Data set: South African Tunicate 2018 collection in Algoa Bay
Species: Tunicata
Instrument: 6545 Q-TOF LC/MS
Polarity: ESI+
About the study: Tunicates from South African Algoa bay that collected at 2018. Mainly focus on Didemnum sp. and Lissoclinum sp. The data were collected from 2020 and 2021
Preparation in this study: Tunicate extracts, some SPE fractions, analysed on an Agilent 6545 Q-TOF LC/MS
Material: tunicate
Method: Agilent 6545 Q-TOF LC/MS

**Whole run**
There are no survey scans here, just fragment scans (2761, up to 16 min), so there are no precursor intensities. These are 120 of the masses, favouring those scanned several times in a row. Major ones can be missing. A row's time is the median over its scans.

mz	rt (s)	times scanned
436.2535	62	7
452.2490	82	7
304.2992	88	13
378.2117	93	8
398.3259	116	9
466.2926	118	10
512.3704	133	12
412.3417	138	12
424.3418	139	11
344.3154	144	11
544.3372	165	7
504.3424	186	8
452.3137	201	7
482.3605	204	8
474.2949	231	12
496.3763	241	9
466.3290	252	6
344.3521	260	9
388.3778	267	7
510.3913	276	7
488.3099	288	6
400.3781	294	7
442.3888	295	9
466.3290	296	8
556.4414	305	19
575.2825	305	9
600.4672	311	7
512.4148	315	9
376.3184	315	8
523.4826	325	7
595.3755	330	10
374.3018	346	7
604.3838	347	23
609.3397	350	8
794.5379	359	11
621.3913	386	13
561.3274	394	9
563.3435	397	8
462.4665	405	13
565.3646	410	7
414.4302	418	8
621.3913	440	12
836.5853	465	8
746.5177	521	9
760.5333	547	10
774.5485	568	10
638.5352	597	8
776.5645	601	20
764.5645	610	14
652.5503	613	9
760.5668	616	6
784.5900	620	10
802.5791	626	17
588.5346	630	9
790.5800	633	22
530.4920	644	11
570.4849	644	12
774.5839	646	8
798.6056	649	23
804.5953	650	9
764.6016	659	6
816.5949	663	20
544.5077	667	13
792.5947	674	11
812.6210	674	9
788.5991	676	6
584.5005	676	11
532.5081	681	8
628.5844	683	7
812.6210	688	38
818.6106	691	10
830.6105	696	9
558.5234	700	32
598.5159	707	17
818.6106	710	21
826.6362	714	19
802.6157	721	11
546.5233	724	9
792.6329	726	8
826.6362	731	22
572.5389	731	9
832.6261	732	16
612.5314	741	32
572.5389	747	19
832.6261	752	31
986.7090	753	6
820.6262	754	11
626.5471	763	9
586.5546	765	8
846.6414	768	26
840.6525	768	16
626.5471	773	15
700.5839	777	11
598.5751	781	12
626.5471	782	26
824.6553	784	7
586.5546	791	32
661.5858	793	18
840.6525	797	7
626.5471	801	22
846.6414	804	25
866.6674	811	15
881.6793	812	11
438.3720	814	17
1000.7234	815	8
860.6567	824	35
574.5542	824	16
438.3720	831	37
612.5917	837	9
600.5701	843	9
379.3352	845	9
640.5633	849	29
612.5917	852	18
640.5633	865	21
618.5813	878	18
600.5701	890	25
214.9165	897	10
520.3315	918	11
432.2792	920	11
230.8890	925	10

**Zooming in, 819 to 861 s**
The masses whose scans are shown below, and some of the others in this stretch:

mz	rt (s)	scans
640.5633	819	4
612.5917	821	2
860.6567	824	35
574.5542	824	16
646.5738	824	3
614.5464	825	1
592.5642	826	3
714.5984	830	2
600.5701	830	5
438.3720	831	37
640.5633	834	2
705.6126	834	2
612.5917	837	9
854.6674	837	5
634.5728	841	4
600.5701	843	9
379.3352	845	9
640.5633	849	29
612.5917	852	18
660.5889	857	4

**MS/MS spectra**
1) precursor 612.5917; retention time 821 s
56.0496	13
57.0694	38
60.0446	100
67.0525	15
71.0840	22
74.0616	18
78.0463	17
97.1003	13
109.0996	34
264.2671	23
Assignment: Lipid Cer 38:0;O3 (C38H77NO4, [M+H]+); chains and positions are not fixed. Estimated probability 0.93.
Peak assignments:
  56.0496 C3H6N+
  57.0694 C4H9+
  60.0446 C2H6NO+
  78.0463 C6H6+•
  97.1003 C7H13+
  264.2671 C18H34N+

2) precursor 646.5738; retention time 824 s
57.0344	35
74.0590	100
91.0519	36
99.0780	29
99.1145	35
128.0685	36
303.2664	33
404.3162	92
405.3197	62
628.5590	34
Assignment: Losses from the precursor: H2O to 628.5590. Fragments with one fitting formula: 74.0590 C3H8NO+.

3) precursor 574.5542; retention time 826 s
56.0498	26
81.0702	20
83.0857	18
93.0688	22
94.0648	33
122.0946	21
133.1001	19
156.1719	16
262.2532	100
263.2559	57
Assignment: Tentative composition C38H72NO2+. Estimated probability 0.60.
Peak assignments:
  56.0498 C3H6N+
  81.0702 C6H9+
  83.0857 C6H11+
  93.0688 C7H9+
  94.0648 C6H8N+
  133.1001 C10H13+
  262.2532 C18H32N+

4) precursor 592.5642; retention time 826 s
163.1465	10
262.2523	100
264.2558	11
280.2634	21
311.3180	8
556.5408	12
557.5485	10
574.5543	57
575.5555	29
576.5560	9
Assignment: A weak lead: Cer 38:2;O2, C38H73NO3, [M+H]+. Estimated probability 0.56.
Peak assignments:
  163.1465 C12H19+
  262.2523 C18H32N+
  280.2634 C18H34NO+
  556.5408 C38H70NO+ (loss of 2 H2O)
  557.5485 C38H71NO+•
  574.5543 C38H72NO2+ (loss of H2O)

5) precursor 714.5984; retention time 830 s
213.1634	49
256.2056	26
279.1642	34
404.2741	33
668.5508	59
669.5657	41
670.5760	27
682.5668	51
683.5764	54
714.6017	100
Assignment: Losses from the precursor: CH4O to 682.5668. Tentative formulas, best first: C40H80N3O7+ 0.13.

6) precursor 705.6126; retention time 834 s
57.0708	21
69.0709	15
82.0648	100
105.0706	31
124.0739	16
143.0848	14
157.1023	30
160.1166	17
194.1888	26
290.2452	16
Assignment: Fragments with one fitting formula: 143.0848 C11H11+, 82.0648 C5H8N+.

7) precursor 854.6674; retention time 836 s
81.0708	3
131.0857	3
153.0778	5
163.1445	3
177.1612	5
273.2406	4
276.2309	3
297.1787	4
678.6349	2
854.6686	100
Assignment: Losses from the precursor: C6H8O6 to 678.6349. Fragments with one fitting formula: 131.0857 C10H11+.

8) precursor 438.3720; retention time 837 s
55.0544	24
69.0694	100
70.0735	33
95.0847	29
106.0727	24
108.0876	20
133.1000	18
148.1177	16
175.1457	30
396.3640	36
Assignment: Tentative composition C30H48NO+. This scan alone may not settle the call. Estimated probability 0.81.
Peak assignments:
  55.0544 C4H7+
  69.0694 C5H9+
  95.0847 C7H11+
  133.1000 C10H13+

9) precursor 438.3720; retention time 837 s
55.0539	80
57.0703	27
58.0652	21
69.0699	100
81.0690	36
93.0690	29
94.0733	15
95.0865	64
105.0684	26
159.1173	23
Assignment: Tentative composition C30H48NO+. Estimated probability 0.58.
Candidates for C30H47NO [M+H]+, with the chance of each:
  CC(=O)NC1CCC2(C)C(=CC=C3C2CCC2(C)C3CCC2C(C)C=CC(C)C(C)C)C1 (in silico): 0.09
  CC(C)CCCC(C)C1CCC2(C#N)C3=CCC4C(C)(CCC(O)C4(C)C)C3=CCC12C: 0.03
  not listed: 0.88
Peak assignments:
  55.0539 C4H7+
  57.0703 C4H9+
  58.0652 C3H8N+
  69.0699 C5H9+
  81.0690 C6H9+
  93.0690 C7H9+

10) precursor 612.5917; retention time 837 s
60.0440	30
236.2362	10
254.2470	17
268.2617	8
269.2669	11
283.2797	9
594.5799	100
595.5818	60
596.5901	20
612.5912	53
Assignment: A weak lead: Cer 38:0;O3, C38H77NO4, [M+H]+. Estimated probability 0.60.
Peak assignments:
  60.0440 C2H6NO+
  236.2362 C16H30N+
  254.2470 C16H32NO+
  268.2617 C17H34NO+
  594.5799 C38H76NO3+ (loss of H2O)
  612.5912 C38H78NO4+ (precursor)

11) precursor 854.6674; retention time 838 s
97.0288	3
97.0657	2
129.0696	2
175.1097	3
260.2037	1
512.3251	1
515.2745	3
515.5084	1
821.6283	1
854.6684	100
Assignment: Fragments with one fitting formula: 129.0696 C10H9+, 97.0288 C5H5O2+.

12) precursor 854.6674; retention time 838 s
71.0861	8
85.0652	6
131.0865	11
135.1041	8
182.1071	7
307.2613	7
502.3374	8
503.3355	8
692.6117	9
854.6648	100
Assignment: Losses from the precursor: C6H10O5 to 692.6117. Fragments with one fitting formula: 85.0652 C5H9O+, 71.0861 C5H11+.

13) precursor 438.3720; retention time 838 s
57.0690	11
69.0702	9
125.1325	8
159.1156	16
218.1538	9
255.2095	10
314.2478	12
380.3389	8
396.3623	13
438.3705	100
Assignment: Tentative composition C30H48NO+. This scan alone may not settle the call. Estimated probability 0.65.
Peak assignments:
  57.0690 C4H9+
  69.0702 C5H9+
  125.1325 C9H17+
  159.1156 C12H15+
  218.1538 C14H20NO+
  255.2095 C19H27+ (loss of C11H21NO)
  314.2478 C21H32NO+ (loss of C9H16)
  396.3623 C28H46N+ (loss of C2H2O)
  438.3705 C30H48NO+ (precursor)

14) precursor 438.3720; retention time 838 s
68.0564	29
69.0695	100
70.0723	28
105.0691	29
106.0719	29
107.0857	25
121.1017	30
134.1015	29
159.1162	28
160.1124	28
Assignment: Tentative composition C30H48NO+. This scan alone may not settle the call.

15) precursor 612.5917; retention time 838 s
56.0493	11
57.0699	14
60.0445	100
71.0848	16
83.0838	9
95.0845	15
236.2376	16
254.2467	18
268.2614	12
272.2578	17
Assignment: Likely formula C38H77NO4 ([M+H]+, ion C38H78NO4+). Estimated probability 0.96. Class: Sphingolipids.
Peak assignments:
  56.0493 C3H6N+
  57.0699 C4H9+
  60.0445 C2H6NO+
  71.0848 C5H11+
  95.0845 C7H11+
  236.2376 C16H30N+
  254.2467 C16H32NO+
  268.2614 C17H34NO+
  272.2578 C16H34NO2+

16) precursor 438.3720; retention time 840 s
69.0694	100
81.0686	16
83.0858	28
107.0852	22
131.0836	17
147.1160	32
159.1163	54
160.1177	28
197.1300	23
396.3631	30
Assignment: Tentative composition C30H48NO+. This scan alone may not settle the call. Estimated probability 0.72.
Peak assignments:
  69.0694 C5H9+
  83.0858 C6H11+
  107.0852 C8H11+
  147.1160 C11H15+
  159.1163 C12H15+
  396.3631 C28H46N+ (loss of C2H2O)

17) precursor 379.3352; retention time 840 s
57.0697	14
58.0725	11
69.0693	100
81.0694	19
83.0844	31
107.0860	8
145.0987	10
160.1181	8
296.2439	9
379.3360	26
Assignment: Composition C28H43+; not identified further. Estimated probability 0.98. Class: Steroids and steroid derivatives. This scan alone may not settle the call.
Candidates, with the chance of each:
  Ergosterol, CC(C)C(C)C=CC(C)C1CCC2C3=CC=C4CC(O)CCC4(C)C3CCC21C as [M+H-H2O]+: 0.23
  CC(C)C(C)C=CC(C)C1CCC2C3C(O)C=C4CC(O)CCC4(C)C3CCC12C as [M+H-2H2O]+: 0.07
  CC1=C(C=CC2=CCCC3(C)C2CCC3C(C)C=CC(C)C(C)C)CC(O)CC1 as [M+H-H2O]+: 0.04
  ergosta-7,22-diene-3beta,6beta-diol, CC(C)C(C)C=CC(C)C1CCC2C3=CC(O)C4CC(O)CCC4(C)C3CCC21C as [M+H-2H2O]+: 0.03
  not listed: 0.63
Peak assignments:
  57.0697 C4H9+
  69.0693 C5H9+
  81.0694 C6H9+
  83.0844 C6H11+
  107.0860 C8H11+
  379.3360 C28H43+ (precursor)

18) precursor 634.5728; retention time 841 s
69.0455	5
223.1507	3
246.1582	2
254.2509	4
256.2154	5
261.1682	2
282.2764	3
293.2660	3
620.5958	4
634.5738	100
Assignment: Comes out with scan 10, and together they fit one molecule, C38H77NO4, as [M+H]+ there and [M+Na]+ here. So this ion is probably C38H77NNaO4+.

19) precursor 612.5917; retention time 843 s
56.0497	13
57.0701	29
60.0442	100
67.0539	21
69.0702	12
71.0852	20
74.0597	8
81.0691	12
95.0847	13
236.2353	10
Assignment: Lipid Cer 38:0;O3 (C38H77NO4, [M+H]+); chains and positions are not fixed. Estimated probability 0.94.
Peak assignments:
  56.0497 C3H6N+
  57.0701 C4H9+
  60.0442 C2H6NO+
  67.0539 C5H7+
  69.0702 C5H9+
  71.0852 C5H11+
  74.0597 C3H8NO+
  81.0691 C6H9+
  95.0847 C7H11+
  236.2353 C16H30N+

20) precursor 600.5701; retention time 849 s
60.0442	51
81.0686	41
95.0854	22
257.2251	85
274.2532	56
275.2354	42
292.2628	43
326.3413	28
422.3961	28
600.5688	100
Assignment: Precursor ion composition C40H74NO2+; no structure assigned.
Peak assignments:
  60.0442 C2H6NO+
  81.0686 C6H9+
  95.0854 C7H11+
  257.2251 C19H29+
  274.2532 C19H32N+
  275.2354 C19H31O+
  292.2628 C19H34NO+
  326.3413 C21H44NO+
  422.3961 C27H52NO2+ (loss of C13H22)
  600.5688 C40H74NO2+ (precursor)

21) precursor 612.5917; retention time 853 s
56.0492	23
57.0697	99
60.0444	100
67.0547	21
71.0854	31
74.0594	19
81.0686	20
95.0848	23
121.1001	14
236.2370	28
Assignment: Lipid Cer 38:0;O3 (C38H77NO4, [M+H]+); chains and positions are not fixed. Estimated probability 0.91.
Peak assignments:
  56.0492 C3H6N+
  57.0697 C4H9+
  60.0444 C2H6NO+
  67.0547 C5H7+
  71.0854 C5H11+
  74.0594 C3H8NO+
  81.0686 C6H9+
  95.0848 C7H11+
  121.1001 C9H13+
  236.2370 C16H30N+

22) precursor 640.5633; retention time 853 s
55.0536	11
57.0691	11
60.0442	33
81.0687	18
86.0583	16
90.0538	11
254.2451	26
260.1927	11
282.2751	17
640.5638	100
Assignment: Fragments with one fitting formula: 90.0538 C3H8NO2+, 81.0687 C6H9+, 60.0442 C2H6NO+, 57.0691 C4H9+, 55.0536 C4H7+.

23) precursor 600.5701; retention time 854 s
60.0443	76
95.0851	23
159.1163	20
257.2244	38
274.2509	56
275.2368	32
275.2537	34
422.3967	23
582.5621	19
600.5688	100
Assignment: Tentative formulas, best first: C40H74NO2+ 0.89. If C40H74NO2+: peaks explained: 422.3967 C27H52NO2+, 275.2368 C19H31O+, 274.2509 C19H32N+, 257.2244 C19H29+, 159.1163 C12H15+, 95.0851 C7H11+, 60.0443 C2H6NO+.

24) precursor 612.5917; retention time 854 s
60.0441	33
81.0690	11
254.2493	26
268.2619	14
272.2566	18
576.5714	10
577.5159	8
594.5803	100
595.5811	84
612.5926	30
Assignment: A weak lead: Cer 38:0;O3, C38H77NO4, [M+H]+. Estimated probability 0.60.
Peak assignments:
  60.0441 C2H6NO+
  81.0690 C6H9+
  268.2619 C17H34NO+
  272.2566 C16H34NO2+
  576.5714 C38H74NO2+ (loss of 2 H2O)
  594.5803 C38H76NO3+ (loss of H2O)
  612.5926 C38H78NO4+ (precursor)

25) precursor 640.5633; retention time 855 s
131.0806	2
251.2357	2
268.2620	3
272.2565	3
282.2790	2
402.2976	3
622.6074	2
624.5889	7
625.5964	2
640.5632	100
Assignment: Fragments with one fitting formula: 131.0806 C5H11N2O2+.

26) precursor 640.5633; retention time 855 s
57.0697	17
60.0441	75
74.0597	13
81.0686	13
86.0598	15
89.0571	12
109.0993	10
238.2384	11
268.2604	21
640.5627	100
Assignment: Fragments with one fitting formula: 86.0598 C4H8NO+, 74.0597 C3H8NO+, 60.0441 C2H6NO+, 57.0697 C4H9+.

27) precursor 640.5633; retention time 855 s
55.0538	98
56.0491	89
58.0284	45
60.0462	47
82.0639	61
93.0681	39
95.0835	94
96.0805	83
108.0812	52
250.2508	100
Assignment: Fragments with one fitting formula: 108.0812 C7H10N+, 96.0805 C6H10N+, 58.0284 C2H4NO+, 56.0491 C3H6N+, 55.0538 C4H7+.

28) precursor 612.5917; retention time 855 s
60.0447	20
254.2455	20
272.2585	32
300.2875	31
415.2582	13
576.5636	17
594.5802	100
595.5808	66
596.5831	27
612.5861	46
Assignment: Likely formula C38H77NO4 ([M+H]+, ion C38H78NO4+). This scan alone may not settle the call. Estimated probability 0.70.
Peak assignments:
  60.0447 C2H6NO+
  254.2455 C16H32NO+
  272.2585 C16H34NO2+
  300.2875 C18H38NO2+
  594.5802 C38H76NO3+ (loss of H2O)
  612.5861 C38H78NO4+ (precursor)

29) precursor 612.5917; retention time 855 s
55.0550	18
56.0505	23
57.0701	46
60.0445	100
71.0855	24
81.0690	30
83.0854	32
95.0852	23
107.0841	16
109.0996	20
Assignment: Tentative composition C38H78NO4+. Estimated probability 0.87. Class: Fatty Acyls.
Peak assignments:
  55.0550 C4H7+
  57.0701 C4H9+
  71.0855 C5H11+
  81.0690 C6H9+
  83.0854 C6H11+
  95.0852 C7H11+

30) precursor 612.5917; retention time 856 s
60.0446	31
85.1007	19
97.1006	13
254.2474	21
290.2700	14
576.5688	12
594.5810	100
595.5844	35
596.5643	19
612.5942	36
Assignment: A weak lead: Cer 38:0;O3, C38H77NO4, [M+H]+. Estimated probability 0.50.
Peak assignments:
  60.0446 C2H6NO+
  85.1007 C6H13+
  97.1006 C7H13+
  254.2474 C16H32NO+
  576.5688 C38H74NO2+ (loss of 2 H2O)
  594.5810 C38H76NO3+ (loss of H2O)
  612.5942 C38H78NO4+ (precursor)

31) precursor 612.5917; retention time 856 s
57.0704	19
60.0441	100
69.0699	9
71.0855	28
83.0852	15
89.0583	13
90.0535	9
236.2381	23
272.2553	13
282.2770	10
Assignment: Likely formula C38H77NO4 ([M+H]+, ion C38H78NO4+). Estimated probability 0.94. Class: Sphingolipids.
Peak assignments:
  57.0704 C4H9+
  60.0441 C2H6NO+
  69.0699 C5H9+
  71.0855 C5H11+
  83.0852 C6H11+
  282.2770 C18H36NO+

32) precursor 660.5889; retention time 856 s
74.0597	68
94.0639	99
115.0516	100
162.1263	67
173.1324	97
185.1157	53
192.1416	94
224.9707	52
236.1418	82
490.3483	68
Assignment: Fragments with one fitting formula: 173.1324 C13H17+, 162.1263 C11H16N+, 94.0639 C6H8N+, 74.0597 C3H8NO+.

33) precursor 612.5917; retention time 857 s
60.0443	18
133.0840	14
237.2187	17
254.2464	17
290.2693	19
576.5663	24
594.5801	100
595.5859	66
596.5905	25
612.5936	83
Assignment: A weak lead: Cer 38:0;O3, C38H77NO4, [M+H]+. Estimated probability 0.59.
Peak assignments:
  60.0443 C2H6NO+
  254.2464 C16H32NO+
  290.2693 C16H36NO3+
  576.5663 C38H74NO2+ (loss of 2 H2O)
  594.5801 C38H76NO3+ (loss of H2O)
  612.5936 C38H78NO4+ (precursor)

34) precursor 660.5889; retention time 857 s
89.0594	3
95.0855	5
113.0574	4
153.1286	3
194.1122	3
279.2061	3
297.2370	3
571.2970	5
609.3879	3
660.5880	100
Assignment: Fragments with one fitting formula: 95.0855 C7H11+, 89.0594 C4H9O2+.

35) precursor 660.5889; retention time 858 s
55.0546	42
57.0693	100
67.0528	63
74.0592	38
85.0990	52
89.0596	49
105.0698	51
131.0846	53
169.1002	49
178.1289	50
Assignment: Fragments with one fitting formula: 169.1002 C13H13+, 131.0846 C10H11+, 105.0698 C8H9+, 89.0596 C4H9O2+, 74.0592 C3H8NO+, 57.0693 C4H9+, 55.0546 C4H7+.

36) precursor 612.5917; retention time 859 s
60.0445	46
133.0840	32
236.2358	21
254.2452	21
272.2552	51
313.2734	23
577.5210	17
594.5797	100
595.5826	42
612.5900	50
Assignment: Likely formula C38H77NO4 ([M+H]+, ion C38H78NO4+). Estimated probability 0.75. Class: Sphingolipids.
Peak assignments:
  60.0445 C2H6NO+
  236.2358 C16H30N+
  313.2734 C19H37O3+
  594.5797 C38H76NO3+ (loss of H2O)
  612.5900 C38H78NO4+ (precursor)

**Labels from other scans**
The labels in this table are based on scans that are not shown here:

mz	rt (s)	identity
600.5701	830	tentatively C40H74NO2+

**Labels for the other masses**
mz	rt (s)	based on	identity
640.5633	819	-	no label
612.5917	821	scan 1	Cer 38:0;O3, C38H77NO4 [M+H]+
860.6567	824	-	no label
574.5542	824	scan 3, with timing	probably [M+H-H2O]+ of the molecule that gives 592.5642 (tentatively Cer 38:2;O2)
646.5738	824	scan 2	no label
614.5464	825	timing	probably [M+Na]+ of the molecule that gives 592.5642 (tentatively Cer 38:2;O2)
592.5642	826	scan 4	tentatively Cer 38:2;O2, C38H73NO3 [M+H]+
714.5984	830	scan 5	no label
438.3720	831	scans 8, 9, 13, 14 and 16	tentatively C30H48NO+
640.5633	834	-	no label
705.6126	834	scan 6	no label
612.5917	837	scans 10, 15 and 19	Cer 38:0;O3, C38H77NO4 [M+H]+
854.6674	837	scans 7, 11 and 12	no label
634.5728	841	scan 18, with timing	probably [M+Na]+ of the molecule that gives 612.5917 (Cer 38:0;O3)
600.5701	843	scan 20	C40H74NO2+
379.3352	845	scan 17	probably C28H43+
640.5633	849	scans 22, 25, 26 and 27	no label
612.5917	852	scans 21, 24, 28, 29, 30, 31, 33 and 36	Cer 38:0;O3, C38H77NO4 [M+H]+
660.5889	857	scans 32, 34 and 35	no label

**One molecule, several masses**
- At 826 s, 3 masses probably come from one molecule, tentatively Cer 38:2;O2 (C38H73NO3): 592.5642 [M+H]+, 614.5464 [M+Na]+ and 574.5542 [M+H-H2O]+.
- At 837 s, 2 masses probably come from one molecule, Cer 38:0;O3 (C38H77NO4): 612.5917 [M+H]+ and 634.5728 [M+Na]+.